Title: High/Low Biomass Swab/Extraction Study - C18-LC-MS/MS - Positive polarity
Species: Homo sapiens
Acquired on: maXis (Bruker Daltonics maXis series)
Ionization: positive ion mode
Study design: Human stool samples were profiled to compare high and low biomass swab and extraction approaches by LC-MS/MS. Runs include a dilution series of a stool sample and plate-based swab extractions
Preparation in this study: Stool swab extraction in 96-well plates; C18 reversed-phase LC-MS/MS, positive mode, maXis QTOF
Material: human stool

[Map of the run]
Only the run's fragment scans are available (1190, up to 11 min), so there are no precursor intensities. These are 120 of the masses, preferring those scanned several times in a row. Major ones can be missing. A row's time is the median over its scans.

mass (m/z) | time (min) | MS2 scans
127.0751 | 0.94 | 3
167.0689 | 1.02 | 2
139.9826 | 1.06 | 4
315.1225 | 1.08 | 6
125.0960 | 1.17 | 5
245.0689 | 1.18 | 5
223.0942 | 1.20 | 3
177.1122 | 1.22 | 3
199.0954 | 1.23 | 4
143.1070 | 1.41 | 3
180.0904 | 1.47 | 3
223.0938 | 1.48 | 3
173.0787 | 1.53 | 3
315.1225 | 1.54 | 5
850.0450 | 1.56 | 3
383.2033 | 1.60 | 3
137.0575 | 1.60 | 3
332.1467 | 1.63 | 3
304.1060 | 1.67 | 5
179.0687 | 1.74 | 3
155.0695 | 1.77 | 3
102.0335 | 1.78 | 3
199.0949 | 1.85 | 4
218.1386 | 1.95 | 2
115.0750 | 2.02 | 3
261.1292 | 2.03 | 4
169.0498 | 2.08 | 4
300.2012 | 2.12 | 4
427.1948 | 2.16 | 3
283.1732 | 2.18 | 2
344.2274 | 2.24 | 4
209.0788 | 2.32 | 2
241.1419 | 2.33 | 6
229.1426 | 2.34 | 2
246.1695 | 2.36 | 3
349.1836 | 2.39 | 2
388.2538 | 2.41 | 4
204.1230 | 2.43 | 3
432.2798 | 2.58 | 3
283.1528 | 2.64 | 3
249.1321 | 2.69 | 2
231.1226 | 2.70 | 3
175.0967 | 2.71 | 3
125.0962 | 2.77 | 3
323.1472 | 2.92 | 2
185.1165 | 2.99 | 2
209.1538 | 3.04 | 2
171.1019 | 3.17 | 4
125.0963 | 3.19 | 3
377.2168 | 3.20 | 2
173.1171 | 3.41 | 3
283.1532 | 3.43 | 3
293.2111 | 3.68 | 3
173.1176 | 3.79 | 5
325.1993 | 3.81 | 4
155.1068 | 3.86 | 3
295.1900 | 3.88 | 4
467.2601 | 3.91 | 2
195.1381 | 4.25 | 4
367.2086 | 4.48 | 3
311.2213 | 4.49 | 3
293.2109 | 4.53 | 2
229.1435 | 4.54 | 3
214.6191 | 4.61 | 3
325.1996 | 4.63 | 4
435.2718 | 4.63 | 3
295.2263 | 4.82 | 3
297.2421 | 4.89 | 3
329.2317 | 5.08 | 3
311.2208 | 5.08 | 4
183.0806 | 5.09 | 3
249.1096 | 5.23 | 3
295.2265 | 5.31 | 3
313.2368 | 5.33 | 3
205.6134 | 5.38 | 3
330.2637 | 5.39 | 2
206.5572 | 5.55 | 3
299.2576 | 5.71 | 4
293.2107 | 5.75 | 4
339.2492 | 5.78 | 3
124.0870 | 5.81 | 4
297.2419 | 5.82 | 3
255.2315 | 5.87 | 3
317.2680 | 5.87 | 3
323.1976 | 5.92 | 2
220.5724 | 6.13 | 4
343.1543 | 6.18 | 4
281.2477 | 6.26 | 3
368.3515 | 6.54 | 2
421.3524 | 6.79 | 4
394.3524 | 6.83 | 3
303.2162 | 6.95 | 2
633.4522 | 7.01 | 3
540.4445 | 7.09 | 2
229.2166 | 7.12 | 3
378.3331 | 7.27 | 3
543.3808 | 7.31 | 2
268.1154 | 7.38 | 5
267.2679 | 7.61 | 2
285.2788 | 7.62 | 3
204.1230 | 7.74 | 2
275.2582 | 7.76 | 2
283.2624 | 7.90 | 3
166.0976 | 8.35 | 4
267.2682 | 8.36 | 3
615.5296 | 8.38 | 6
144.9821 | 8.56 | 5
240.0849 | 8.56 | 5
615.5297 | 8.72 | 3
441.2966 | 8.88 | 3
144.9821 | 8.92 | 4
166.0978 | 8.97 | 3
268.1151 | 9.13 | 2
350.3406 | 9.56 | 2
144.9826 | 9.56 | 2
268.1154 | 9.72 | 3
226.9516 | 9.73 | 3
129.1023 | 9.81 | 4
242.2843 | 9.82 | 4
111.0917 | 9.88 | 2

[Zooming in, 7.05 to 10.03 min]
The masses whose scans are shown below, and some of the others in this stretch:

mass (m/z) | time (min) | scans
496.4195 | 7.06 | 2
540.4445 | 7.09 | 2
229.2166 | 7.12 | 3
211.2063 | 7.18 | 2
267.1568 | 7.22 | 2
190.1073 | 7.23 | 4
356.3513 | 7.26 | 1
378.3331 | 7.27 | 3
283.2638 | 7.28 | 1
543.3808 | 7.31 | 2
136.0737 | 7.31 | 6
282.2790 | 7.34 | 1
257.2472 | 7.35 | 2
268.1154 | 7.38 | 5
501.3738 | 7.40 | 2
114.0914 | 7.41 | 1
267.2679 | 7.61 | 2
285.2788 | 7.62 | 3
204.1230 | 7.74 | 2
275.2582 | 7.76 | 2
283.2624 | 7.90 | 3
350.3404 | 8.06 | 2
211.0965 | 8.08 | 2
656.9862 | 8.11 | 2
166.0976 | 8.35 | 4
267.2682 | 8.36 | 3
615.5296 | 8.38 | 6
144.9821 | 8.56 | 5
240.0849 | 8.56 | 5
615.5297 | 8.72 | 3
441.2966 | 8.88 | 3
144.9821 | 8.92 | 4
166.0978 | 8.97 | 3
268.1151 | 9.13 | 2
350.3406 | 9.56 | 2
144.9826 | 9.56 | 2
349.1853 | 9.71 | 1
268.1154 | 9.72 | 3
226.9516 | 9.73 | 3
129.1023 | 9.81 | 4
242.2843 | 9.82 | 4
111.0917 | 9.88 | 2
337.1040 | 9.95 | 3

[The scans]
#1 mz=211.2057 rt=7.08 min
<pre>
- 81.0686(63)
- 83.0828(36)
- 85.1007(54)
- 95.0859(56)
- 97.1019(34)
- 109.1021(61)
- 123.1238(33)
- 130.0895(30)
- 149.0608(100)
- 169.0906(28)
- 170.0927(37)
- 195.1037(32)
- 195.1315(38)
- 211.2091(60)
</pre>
Small ions: 109.1021 C8H13+, 97.1019 C7H13+, 95.0859 C7H11+, 85.1007 C6H13+.

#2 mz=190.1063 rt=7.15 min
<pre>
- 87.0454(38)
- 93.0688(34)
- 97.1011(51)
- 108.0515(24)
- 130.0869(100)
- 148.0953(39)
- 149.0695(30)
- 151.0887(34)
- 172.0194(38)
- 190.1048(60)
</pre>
Precursor loses C2H2O to 148.0953.

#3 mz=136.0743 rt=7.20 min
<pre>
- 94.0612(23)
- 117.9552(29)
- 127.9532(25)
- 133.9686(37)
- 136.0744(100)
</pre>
Ion formula probably C6H11NNaO+. This ion alone may not settle the call.

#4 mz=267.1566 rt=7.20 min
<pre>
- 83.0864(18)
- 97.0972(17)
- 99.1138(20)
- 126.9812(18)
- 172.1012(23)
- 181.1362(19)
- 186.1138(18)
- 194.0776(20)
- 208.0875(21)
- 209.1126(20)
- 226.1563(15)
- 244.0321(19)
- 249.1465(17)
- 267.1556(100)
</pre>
Ion formula probably C13H24NaO4+. The call may need more than this one scan.

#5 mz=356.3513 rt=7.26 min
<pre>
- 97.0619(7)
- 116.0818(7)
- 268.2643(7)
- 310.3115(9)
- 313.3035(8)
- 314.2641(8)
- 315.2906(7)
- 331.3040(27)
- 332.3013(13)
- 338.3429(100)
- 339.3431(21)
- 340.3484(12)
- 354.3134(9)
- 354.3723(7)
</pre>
Ion formula probably C22H46NO2+.
Assigned peaks: 268.2643: C17H34NO+; 310.3115: C20H40NO+; 338.3429: C22H44NO+

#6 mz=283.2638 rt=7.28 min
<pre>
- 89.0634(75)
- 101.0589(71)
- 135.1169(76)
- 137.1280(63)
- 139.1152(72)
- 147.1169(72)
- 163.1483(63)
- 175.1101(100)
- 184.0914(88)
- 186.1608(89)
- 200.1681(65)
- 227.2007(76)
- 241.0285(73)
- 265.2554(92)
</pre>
Ion formula probably C18H35O2+.

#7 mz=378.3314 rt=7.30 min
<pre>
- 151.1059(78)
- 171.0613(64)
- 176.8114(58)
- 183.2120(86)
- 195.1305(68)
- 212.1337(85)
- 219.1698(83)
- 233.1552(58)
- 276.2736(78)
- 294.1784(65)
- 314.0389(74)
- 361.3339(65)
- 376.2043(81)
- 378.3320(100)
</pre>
Ion formula probably C22H45NNaO2+. This ion alone may not settle the call. Some main peaks are unassigned, so the spectrum may be mixed.

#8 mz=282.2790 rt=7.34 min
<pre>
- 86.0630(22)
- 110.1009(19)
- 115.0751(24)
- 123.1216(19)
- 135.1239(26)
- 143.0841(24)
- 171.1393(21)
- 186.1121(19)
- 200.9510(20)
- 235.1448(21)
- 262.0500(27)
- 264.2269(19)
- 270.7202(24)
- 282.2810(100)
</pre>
Ion formula probably C18H36NO+. A better scan would help confirm this. Some main peaks are unassigned, so the spectrum may be mixed.

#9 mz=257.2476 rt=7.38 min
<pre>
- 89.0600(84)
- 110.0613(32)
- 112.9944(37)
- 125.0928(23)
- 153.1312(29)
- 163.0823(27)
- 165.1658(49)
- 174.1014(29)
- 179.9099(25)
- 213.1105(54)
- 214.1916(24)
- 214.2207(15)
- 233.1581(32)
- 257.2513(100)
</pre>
Small ions: 89.0600 C4H9O2+.

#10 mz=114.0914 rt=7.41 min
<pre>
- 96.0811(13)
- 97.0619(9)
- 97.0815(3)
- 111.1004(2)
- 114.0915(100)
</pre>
The ion is C6H12NO+. A better scan would help confirm this.

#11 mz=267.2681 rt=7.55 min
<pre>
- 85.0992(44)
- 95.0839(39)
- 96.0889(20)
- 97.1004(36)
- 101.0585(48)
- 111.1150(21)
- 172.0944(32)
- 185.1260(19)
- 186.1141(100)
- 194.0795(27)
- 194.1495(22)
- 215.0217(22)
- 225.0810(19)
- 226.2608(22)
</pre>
Ion formula probably C18H35O+. Some main peaks are unassigned, so the spectrum may be mixed.

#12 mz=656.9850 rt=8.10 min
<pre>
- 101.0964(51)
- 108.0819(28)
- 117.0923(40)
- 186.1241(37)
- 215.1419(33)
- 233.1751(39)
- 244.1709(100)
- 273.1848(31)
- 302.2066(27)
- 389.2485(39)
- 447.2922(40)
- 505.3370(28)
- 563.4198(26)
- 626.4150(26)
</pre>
Small ions: 117.0923 C6H13O2+, 108.0819 C7H10N+.

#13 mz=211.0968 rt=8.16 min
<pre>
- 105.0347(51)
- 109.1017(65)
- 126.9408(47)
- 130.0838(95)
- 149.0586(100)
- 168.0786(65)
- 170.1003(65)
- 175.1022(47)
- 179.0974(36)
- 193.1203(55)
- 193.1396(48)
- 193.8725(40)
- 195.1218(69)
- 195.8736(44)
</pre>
Ion formula probably C11H15O4+. Some main peaks are unassigned, so the spectrum may be mixed.

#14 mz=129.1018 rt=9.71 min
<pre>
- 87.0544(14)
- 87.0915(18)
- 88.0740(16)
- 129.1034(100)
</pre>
The ion is C6H13N2O+.
Assigned peaks: 87.0544: C3H7N2O+; 87.0915: C4H11N2+; 129.1034: C6H13N2O+ (precursor)

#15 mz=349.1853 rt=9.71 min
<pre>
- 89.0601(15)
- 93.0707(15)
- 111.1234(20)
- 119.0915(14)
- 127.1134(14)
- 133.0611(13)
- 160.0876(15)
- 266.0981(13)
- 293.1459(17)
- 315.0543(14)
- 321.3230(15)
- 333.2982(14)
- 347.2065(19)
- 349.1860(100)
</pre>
Small ions: 127.1134 C8H15O+, 93.0707 C7H9+, 89.0601 C4H9O2+.

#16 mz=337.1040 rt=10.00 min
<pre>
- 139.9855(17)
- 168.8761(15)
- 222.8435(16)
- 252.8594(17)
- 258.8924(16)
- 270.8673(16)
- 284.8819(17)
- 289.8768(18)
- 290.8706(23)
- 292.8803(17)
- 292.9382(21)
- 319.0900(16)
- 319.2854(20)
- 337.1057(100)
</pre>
Ion formula probably C18H18NaO5+. This ion alone may not settle the call. Some main peaks are unassigned, so the spectrum may be mixed.

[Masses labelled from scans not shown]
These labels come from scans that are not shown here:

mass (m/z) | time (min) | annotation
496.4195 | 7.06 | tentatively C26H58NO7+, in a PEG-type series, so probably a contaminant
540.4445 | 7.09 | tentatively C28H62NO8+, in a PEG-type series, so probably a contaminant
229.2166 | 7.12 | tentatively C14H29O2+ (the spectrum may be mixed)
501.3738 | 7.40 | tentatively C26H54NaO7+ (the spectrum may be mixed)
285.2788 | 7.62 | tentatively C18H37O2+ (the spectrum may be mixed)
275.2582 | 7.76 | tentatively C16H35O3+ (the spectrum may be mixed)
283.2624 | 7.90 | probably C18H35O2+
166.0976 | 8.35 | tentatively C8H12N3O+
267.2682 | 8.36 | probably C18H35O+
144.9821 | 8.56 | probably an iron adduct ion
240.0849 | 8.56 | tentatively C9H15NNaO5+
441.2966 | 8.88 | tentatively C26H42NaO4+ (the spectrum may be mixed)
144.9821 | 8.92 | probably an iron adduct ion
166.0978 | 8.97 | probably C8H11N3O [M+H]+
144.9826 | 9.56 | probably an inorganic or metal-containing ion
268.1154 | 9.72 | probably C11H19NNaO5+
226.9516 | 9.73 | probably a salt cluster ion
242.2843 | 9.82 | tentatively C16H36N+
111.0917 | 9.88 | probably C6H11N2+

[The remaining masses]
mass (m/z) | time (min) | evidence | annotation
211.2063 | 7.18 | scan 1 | not assigned
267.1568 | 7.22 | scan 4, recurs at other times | tentatively C13H24NaO4+ (perhaps background, or a peak's tail)
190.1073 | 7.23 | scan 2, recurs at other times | not assigned (perhaps background, or a peak's tail)
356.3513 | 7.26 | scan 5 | tentatively C22H46NO2+
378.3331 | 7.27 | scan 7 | tentatively C22H45NNaO2+ (the spectrum may be mixed)
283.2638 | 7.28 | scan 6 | tentatively C18H35O2+
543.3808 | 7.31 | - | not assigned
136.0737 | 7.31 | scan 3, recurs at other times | tentatively C6H11NNaO+ (perhaps background, or a peak's tail)
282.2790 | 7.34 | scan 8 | tentatively C18H36NO+ (the spectrum may be mixed)
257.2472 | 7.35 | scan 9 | not assigned
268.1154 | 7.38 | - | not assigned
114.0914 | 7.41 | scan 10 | probably C6H12NO+
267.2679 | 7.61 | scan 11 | tentatively C18H35O+ (the spectrum may be mixed)
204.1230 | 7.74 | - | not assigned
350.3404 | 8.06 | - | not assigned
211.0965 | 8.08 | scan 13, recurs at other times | tentatively C11H15O4+ (the spectrum may be mixed) (perhaps background, or a peak's tail)
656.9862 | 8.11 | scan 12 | not assigned
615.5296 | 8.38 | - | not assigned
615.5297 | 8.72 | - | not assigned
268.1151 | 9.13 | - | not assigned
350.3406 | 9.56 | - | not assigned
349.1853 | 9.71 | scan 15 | not assigned
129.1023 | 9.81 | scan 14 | C6H13N2O+
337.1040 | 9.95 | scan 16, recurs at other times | tentatively C18H18NaO5+ (the spectrum may be mixed) (perhaps background, or a peak's tail)